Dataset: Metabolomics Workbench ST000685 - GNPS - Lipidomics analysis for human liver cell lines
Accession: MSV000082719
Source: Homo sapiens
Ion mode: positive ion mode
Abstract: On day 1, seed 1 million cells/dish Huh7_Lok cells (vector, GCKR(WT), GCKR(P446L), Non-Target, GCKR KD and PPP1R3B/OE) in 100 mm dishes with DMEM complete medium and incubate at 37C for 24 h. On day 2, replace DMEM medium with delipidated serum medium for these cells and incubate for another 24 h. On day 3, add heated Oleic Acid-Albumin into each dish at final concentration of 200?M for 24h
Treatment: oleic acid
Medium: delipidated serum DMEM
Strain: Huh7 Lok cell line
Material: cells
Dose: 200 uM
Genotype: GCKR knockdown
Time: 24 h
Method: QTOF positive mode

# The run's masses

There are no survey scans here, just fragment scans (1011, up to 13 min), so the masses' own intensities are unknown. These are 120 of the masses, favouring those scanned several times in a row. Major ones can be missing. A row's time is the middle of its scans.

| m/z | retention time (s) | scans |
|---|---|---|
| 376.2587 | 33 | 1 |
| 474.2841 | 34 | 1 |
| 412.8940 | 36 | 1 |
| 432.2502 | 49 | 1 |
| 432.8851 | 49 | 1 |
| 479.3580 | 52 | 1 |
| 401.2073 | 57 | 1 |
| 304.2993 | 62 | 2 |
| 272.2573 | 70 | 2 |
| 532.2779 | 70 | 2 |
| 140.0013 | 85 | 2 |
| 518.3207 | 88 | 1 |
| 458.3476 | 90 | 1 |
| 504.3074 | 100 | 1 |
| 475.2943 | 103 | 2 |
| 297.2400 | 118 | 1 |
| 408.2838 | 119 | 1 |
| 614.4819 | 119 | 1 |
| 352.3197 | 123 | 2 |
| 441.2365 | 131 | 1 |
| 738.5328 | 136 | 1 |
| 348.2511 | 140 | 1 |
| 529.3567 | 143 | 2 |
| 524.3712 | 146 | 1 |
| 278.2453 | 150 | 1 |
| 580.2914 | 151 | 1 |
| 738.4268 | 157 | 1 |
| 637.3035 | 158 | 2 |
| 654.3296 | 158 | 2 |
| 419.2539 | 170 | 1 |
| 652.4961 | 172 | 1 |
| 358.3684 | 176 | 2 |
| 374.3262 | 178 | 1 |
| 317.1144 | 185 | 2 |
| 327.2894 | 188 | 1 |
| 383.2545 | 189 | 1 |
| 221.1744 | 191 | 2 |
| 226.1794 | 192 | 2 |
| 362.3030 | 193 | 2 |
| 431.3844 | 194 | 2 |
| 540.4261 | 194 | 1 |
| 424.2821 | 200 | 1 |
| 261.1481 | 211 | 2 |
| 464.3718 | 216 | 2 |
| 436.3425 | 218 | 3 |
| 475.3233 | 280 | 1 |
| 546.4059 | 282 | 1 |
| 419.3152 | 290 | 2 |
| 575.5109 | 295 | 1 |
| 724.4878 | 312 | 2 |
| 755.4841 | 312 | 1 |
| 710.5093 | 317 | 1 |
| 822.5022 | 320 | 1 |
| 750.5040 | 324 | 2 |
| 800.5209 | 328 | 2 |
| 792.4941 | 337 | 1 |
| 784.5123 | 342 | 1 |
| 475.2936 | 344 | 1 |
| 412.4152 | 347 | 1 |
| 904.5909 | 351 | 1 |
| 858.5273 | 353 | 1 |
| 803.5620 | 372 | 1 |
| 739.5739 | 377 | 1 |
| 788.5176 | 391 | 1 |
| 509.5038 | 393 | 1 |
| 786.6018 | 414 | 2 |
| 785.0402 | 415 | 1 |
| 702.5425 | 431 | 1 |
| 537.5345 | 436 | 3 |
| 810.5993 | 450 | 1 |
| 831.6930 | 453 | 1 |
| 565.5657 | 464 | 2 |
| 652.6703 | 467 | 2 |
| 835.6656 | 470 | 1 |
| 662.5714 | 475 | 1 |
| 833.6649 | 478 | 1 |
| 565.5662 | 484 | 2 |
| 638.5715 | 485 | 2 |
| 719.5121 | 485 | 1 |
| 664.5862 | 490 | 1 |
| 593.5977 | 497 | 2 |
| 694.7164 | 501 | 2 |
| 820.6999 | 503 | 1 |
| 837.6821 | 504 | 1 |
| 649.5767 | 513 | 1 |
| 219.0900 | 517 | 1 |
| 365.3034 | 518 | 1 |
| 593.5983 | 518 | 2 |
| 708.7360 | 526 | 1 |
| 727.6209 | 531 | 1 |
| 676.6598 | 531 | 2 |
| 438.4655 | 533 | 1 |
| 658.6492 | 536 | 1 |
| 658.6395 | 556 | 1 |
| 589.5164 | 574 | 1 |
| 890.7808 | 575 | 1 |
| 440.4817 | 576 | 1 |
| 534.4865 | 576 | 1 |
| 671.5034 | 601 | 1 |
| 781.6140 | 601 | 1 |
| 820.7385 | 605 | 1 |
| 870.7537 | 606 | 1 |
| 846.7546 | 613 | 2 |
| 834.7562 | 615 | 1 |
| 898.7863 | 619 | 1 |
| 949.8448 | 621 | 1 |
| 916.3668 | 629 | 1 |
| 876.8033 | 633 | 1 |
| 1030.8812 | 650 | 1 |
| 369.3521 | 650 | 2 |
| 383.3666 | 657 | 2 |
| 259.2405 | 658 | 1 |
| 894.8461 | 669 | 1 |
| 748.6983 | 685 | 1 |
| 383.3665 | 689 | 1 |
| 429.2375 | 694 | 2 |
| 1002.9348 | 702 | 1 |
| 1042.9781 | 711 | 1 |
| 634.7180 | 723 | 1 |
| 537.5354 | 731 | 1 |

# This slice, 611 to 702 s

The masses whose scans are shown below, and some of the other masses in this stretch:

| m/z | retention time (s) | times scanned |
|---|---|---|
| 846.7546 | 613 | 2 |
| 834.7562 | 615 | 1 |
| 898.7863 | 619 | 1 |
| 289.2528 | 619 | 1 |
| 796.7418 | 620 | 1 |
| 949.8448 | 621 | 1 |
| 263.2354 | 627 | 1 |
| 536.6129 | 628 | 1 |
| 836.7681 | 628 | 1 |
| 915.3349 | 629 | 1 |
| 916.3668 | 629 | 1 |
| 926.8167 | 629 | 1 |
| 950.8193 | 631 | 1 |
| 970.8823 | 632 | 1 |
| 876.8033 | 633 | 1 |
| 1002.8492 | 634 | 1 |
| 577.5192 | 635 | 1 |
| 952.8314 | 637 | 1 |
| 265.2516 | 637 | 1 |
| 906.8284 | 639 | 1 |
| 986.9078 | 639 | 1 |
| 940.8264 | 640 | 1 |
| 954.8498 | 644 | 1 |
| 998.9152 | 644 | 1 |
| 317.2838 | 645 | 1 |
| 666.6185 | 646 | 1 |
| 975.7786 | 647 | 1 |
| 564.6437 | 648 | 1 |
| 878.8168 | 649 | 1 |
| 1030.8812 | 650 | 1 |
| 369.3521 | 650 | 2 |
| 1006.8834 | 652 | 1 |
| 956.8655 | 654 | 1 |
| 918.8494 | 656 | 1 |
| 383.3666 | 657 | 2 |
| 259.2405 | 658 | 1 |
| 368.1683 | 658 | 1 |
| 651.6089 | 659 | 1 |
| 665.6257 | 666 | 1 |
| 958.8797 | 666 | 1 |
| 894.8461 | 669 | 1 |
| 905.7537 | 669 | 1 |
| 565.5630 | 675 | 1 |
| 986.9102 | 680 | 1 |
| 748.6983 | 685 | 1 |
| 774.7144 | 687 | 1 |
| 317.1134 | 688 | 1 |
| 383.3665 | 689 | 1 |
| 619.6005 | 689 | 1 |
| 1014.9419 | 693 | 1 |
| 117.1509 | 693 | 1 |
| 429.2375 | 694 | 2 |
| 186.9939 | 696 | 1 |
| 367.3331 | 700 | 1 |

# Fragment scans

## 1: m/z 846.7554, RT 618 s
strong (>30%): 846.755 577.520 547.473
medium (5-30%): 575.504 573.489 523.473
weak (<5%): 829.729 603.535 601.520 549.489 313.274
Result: [M+NH4]+ of TG 50:3, C53H96O6 (rule-based lipid annotation).
Peaks: 846.755 precursor; 577.520 C37H69O4+; 575.504 C37H67O4+; 573.489 C37H65O4+; 549.489 C35H65O4+; 547.473 C35H63O4+; 523.473 C33H63O4+

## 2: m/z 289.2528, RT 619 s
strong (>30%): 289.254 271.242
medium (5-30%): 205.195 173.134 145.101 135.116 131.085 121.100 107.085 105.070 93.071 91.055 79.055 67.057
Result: Composition C20H33O+; not identified further.
Peaks: 289.254 precursor; 271.242 C20H31+ (loss of H2O); 205.195 C15H25+ (loss of C5H8O); 145.101 C11H13+ (loss of C9H20O); 135.116 C10H15+ (loss of C10H18O); 131.085 C10H11+ (loss of C10H22O); 121.100 C9H13+ (loss of C11H20O); 107.085 C8H11+ (loss of C12H22O); 105.070 C8H9+ (loss of C12H24O); 91.055 C7H7+ (loss of C13H26O); 79.055 C6H7+

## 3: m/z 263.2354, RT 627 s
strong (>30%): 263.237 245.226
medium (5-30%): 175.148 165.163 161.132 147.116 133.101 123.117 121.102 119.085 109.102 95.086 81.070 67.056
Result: Composition C18H31O+; not identified further. Class: Fatty Acyls.
Peaks: 263.237 precursor; 245.226 C18H29+ (loss of H2O); 175.148 C13H19+ (loss of C5H12O); 165.163 C12H21+ (loss of C6H10O); 161.132 C12H17+ (loss of C6H14O); 147.116 C11H15+ (loss of C7H16O); 133.101 C10H13+ (loss of C8H18O); 123.117 C9H15+ (loss of C9H16O); 121.102 C9H13+ (loss of C9H18O); 119.085 C9H11+ (loss of C9H20O); 109.102 C8H13+ (loss of C10H18O); 95.086 C7H11+ (loss of C11H20O); 81.070 C6H9+ (loss of C12H22O)

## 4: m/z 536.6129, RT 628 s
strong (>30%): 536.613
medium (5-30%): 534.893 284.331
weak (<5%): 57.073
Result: Composition C37H78N+; not identified further.

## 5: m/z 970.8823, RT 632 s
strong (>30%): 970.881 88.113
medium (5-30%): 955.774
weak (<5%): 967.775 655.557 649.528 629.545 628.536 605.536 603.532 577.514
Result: Ion formula probably C62H116NO6+.
Peaks: 970.881 precursor; 603.532 C39H71O4+; 577.514 C37H69O4+

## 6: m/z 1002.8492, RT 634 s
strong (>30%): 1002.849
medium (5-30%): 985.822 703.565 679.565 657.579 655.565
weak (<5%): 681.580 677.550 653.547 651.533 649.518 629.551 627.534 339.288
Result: Lipid: TG 62:9 (C65H108O6, [M+NH4]+).
Peaks: 1002.849 precursor; 985.822 C65H109O6+ (loss of NH3); 703.565 C47H75O4+; 681.580 C45H77O4+; 679.565 C45H75O4+; 677.550 C45H73O4+; 657.579 C43H77O4+; 655.565 C43H75O4+; 653.547 C43H73O4+; 651.533 C43H71O4+; 649.518 C43H69O4+; 629.551 C41H73O4+; 627.534 C41H71O4+; 339.288 C21H39O3+

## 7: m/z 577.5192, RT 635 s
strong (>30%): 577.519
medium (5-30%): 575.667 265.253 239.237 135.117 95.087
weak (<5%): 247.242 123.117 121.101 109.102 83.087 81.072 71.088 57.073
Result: Ion formula probably C37H69O4+.
Peaks: 577.519 precursor; 265.253 C18H33O+; 247.242 C18H31+; 239.237 C16H31O+; 135.117 C10H15+; 123.117 C9H15+; 121.101 C9H13+; 109.102 C8H13+

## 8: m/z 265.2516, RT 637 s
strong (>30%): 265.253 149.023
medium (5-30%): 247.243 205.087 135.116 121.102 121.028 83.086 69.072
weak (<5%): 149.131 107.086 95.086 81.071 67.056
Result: Composition C18H33O+; not identified further.

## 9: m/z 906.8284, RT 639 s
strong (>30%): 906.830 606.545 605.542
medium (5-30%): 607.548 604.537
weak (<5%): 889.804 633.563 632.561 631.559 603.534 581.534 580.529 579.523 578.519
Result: Mass differences fit NH3 to 889.804. No formula scored well. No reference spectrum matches. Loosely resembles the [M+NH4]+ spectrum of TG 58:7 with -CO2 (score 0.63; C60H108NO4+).

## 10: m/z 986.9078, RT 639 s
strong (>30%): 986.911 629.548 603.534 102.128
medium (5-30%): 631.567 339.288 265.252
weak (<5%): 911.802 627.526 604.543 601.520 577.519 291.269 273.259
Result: Ion formula probably C63H120NO6+.
Peaks: 986.911 precursor; 631.567 C41H75O4+; 629.548 C41H73O4+; 603.534 C39H71O4+; 601.520 C39H69O4+; 577.519 C37H69O4+; 339.288 C21H39O3+; 291.269 C20H35O+; 273.259 C20H33+; 265.252 C18H33O+

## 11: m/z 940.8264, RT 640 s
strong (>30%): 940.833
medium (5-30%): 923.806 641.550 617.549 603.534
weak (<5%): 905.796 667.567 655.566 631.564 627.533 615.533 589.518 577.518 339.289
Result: Likely formula C60H106O6 ([M+NH4]+, ion C60H110NO6+). Class: Glycerolipids.
Peaks: 940.833 precursor; 923.806 C60H107O6+ (loss of NH3); 905.796 C60H105O5+ (loss of H2O + NH3); 667.567 C44H75O4+; 655.566 C43H75O4+; 641.550 C42H73O4+; 631.564 C41H75O4+; 627.533 C41H71O4+; 617.549 C40H73O4+; 615.533 C40H71O4+; 603.534 C39H71O4+; 589.518 C38H69O4+; 577.518 C37H69O4+; 339.289 C21H39O3+

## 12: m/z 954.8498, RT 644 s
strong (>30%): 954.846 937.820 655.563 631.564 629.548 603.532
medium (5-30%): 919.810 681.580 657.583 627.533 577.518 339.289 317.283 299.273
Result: [M+NH4]+ of TG 58:5, C61H108O6 (rule-based lipid annotation). Sum composition; the individual chains are not resolved.
Peaks: 954.846 precursor; 937.820 C61H109O6+ (loss of NH3); 919.810 C61H107O5+ (loss of H2O + NH3); 681.580 C45H77O4+; 657.583 C43H77O4+; 655.563 C43H75O4+; 631.564 C41H75O4+; 629.548 C41H73O4+; 627.533 C41H71O4+; 603.532 C39H71O4+; 577.518 C37H69O4+; 339.289 C21H39O3+; 317.283 C22H37O+; 299.273 C22H35+

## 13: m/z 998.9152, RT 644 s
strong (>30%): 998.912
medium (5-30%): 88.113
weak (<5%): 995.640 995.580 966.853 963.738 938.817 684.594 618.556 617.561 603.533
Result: Ion formula probably C64H120NO6+. This scan alone may not settle the call.
Peaks: 998.912 precursor; 684.594 C44H78NO4+; 603.533 C39H71O4+

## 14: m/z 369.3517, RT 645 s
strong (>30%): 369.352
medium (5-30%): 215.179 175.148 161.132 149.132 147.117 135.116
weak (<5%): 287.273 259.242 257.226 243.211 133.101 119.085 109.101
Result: Composition C27H45+; not identified further. Class: Steroids and steroid derivatives.
Peaks: 369.352 precursor; 287.273 C21H35+ (loss of C6H10); 259.242 C19H31+ (loss of C8H14); 257.226 C19H29+ (loss of C8H16); 243.211 C18H27+ (loss of C9H18); 215.179 C16H23+ (loss of C11H22); 175.148 C13H19+ (loss of C14H26); 161.132 C12H17+; 149.132 C11H17+; 147.117 C11H15+; 135.116 C10H15+; 133.101 C10H13+; 119.085 C9H11+; 109.101 C8H13+

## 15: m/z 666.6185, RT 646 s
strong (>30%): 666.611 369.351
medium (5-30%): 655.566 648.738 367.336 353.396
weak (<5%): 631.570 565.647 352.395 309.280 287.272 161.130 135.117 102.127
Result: [M+NH4]+ of CE 18:2, C45H76O2 (rule-based lipid annotation).
Peaks: 666.611 precursor; 369.351 C27H45+; 367.336 C27H43+

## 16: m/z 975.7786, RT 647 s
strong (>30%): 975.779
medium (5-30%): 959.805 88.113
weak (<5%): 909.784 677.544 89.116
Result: Elutes with scan 12, and the two masses fit one molecule, C61H108O6, as [M+NH4]+ there and [M+K]+ here. So this ion is probably C61H108KO6+.

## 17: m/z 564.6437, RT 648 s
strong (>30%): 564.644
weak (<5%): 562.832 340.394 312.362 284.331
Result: Composition C39H82N+; not identified further.

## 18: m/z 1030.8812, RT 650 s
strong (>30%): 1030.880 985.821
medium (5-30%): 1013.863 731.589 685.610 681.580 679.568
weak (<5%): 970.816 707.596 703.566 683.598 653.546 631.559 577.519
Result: Likely formula C67H112O6 ([M+NH4]+, ion C67H116NO6+).
Peaks: 1030.880 precursor; 985.821 C65H109O6+ (loss of C2H7N); 970.816 C64H108NO5+ (loss of C3H8O); 731.589 C48H77NO4+•; 707.596 C47H79O4+; 703.566 C47H75O4+; 685.610 C45H81O4+; 683.598 C45H79O4+; 681.580 C45H77O4+; 679.568 C45H75O4+; 653.546 C43H73O4+; 577.519 C37H69O4+

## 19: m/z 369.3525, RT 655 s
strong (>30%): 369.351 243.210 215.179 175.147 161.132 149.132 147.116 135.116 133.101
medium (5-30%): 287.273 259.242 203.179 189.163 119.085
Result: Composition C27H45+; not identified further. May be an in-source fragment.
Peaks: 369.351 precursor; 287.273 C21H35+ (loss of C6H10); 259.242 C19H31+ (loss of C8H14); 243.210 C18H27+ (loss of C9H18); 215.179 C16H23+ (loss of C11H22); 203.179 C15H23+ (loss of C12H22); 189.163 C14H21+ (loss of C13H24); 175.147 C13H19+ (loss of C14H26); 161.132 C12H17+; 149.132 C11H17+; 147.116 C11H15+; 135.116 C10H15+; 133.101 C10H13+; 119.085 C9H11+

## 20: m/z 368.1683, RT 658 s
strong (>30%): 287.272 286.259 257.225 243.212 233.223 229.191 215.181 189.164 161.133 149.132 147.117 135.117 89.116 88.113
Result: Small ions: 161.133 C12H17+, 149.132 C11H17+, 147.117 C11H15+, 135.117 C10H15+, 88.113 C5H14N+. No formula scored well. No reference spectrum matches.

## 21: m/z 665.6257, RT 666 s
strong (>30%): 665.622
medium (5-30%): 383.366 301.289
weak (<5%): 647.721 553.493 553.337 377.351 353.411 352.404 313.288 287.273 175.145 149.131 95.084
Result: Formula candidates: C46H81O2+ 0.50. If right, neutral C46H80O2, [M+H]+. Under C46H81O2+: fragments: 553.493 C38H65O2+, 383.366 C28H47+, 353.411 C25H53+, 313.288 C23H37+, 301.289 C22H37+, 287.273 C21H35+, 95.084 C7H11+. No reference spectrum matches.

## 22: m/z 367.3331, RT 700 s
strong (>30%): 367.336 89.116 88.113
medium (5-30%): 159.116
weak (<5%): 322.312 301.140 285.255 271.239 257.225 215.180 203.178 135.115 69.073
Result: Ion formula probably C27H43+. This scan alone may not settle the call. Much of the strong signal is not assigned to this ion.

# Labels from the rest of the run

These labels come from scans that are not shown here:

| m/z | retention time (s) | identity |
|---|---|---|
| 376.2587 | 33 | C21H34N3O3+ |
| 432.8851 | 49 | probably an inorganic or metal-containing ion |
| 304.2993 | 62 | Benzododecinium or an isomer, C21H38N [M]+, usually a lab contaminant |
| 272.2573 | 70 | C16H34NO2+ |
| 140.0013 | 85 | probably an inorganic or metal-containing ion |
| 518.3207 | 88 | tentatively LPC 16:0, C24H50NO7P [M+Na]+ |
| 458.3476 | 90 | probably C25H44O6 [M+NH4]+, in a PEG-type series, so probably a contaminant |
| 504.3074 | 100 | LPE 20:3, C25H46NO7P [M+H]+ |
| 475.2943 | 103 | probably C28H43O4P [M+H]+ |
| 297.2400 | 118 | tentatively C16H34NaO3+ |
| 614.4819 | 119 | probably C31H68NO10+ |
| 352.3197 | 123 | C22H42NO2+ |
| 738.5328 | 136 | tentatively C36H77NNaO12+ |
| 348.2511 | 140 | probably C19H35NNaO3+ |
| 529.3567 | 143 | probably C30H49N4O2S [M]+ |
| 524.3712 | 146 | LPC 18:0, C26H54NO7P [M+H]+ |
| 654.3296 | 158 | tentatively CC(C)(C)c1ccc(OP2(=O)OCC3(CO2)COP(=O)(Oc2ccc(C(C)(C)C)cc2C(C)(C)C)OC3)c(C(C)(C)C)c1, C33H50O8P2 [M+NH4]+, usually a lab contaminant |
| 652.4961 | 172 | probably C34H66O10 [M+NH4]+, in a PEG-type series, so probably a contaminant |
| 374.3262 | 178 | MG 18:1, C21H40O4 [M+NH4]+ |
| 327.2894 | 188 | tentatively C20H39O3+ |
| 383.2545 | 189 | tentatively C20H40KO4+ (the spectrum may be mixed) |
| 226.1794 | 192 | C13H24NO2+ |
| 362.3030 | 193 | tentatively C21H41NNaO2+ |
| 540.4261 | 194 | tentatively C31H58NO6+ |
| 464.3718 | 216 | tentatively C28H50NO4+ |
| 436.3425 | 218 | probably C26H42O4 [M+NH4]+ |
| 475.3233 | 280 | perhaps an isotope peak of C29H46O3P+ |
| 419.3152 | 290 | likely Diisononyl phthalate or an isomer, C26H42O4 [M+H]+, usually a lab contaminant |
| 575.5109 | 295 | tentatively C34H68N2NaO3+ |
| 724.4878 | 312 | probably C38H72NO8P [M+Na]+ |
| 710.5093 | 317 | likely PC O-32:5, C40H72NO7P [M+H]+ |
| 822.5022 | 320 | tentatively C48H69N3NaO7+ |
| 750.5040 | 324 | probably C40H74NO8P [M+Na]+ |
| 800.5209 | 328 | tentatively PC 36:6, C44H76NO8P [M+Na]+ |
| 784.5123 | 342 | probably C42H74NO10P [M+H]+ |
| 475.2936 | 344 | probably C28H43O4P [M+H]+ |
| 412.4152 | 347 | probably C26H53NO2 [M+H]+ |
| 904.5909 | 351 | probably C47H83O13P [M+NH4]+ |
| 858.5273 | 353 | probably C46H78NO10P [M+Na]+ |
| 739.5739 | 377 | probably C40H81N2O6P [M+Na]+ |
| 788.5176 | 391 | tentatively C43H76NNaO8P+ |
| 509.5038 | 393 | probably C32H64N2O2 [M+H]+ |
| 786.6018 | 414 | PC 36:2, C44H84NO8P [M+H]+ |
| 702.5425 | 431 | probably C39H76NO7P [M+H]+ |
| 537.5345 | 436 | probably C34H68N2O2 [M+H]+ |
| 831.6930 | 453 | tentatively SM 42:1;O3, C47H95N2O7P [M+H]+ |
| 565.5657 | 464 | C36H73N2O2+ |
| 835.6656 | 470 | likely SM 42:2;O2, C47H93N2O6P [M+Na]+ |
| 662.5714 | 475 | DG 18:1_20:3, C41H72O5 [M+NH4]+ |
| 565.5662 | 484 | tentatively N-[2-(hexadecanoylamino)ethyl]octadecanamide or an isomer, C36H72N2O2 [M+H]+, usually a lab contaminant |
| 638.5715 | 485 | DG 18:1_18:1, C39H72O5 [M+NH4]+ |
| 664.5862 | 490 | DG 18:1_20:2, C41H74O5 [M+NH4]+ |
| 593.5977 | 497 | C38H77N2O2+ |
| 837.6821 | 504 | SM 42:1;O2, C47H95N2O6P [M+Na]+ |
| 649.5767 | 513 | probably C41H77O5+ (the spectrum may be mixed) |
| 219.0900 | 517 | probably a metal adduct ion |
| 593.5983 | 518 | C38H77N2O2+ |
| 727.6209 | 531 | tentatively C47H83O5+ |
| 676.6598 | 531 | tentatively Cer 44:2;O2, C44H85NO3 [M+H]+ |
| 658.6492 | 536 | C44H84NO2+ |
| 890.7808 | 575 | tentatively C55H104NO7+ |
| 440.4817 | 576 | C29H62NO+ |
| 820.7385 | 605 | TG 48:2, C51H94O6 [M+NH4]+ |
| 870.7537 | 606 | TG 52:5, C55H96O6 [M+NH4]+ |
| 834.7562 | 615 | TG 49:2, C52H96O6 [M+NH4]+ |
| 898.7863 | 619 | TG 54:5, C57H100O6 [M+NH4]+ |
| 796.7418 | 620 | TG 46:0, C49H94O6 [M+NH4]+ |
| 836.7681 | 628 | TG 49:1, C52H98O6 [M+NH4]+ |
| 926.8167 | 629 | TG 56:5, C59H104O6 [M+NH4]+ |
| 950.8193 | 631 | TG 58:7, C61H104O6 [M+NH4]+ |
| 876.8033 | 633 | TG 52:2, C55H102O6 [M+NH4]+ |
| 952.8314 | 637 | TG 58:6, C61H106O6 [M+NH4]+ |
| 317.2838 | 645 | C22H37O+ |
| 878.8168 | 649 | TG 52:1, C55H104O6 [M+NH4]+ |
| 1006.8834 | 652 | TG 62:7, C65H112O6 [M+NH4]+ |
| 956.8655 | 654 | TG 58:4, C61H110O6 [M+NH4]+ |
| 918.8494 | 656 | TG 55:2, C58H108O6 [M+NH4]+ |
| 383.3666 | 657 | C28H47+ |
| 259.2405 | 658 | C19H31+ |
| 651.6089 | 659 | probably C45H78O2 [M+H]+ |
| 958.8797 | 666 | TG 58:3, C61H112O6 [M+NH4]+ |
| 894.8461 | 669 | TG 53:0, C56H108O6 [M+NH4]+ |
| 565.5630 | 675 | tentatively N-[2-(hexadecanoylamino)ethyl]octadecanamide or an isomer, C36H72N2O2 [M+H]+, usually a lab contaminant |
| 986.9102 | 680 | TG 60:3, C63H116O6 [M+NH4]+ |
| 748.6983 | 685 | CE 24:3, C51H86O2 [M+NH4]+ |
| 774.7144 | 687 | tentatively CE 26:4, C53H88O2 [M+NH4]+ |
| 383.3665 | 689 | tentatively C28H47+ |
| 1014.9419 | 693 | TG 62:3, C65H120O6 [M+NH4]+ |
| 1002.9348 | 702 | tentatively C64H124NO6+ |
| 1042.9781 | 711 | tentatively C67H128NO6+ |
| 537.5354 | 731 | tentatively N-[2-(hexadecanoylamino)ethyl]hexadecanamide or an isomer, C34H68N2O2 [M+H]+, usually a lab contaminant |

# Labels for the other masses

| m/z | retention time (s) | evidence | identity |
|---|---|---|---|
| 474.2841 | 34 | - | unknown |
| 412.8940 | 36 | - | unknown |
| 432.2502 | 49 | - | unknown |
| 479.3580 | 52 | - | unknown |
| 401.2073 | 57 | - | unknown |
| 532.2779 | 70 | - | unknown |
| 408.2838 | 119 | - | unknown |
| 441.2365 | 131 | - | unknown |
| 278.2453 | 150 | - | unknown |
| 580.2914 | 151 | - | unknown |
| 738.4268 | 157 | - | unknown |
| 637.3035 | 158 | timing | probably [M+H]+ of the molecule that gives 654.3296 (C33H50O8P2), usually a lab contaminant |
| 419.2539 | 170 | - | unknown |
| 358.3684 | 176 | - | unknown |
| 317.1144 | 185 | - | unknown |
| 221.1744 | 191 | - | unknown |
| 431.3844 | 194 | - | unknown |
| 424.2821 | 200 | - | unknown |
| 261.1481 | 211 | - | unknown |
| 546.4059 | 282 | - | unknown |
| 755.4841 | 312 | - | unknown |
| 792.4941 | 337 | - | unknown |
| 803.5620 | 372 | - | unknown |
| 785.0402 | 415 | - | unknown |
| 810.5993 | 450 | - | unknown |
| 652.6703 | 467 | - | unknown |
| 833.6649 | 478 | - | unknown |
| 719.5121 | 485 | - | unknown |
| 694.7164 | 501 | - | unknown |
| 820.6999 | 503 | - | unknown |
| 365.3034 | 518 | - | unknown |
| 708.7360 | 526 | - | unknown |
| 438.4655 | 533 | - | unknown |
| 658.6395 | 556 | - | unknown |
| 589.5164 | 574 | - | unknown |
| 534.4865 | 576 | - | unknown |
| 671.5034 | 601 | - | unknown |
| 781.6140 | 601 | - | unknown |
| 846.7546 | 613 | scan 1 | TG 50:3, C53H96O6 [M+NH4]+ |
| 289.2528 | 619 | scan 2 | C20H33O+ |
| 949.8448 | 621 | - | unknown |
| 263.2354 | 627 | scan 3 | C18H31O+ |
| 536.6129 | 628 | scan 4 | probably C37H78N+ |
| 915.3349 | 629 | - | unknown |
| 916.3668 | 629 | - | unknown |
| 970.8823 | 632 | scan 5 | tentatively C62H116NO6+ |
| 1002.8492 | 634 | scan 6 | TG 62:9, C65H108O6 [M+NH4]+ |
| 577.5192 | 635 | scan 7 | tentatively C37H69O4+ |
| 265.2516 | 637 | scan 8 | probably C18H33O+ |
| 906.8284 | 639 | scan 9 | unknown |
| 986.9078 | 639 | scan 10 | tentatively C63H120NO6+ |
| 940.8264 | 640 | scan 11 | probably C60H106O6 [M+NH4]+ |
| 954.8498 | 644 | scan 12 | TG 58:5, C61H108O6 [M+NH4]+ |
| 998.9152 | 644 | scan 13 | tentatively C64H120NO6+ |
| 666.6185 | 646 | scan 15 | CE 18:2, C45H76O2 [M+NH4]+ |
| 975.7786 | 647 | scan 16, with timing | probably [M+K]+ of the molecule that gives 954.8498 (TG 58:5) |
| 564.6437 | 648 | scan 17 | probably C39H82N+ |
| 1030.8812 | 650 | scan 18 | probably C67H112O6 [M+NH4]+ |
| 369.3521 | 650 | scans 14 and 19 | C27H45+ |
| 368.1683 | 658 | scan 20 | unknown |
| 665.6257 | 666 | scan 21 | unknown |
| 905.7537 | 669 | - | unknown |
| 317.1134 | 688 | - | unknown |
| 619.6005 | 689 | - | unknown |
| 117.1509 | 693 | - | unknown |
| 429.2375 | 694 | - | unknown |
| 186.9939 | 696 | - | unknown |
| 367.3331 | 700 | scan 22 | tentatively C27H43+ (the spectrum may be mixed) |
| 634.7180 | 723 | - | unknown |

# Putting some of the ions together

- At 158 s, 2 masses probably come from one molecule, tentatively CC(C)(C)c1ccc(OP2(=O)OCC3(CO2)COP(=O)(Oc2ccc(C(C)(C)C)cc2C(C)(C)C)OC3)c(C(C)(C)C)c1 (C33H50O8P2), usually a lab contaminant: 654.3296 [M+NH4]+ and 637.3035 [M+H]+.
- At 644 s, 2 masses probably come from one molecule, TG 58:5 (C61H108O6): 954.8498 [M+NH4]+ and 975.7786 [M+K]+.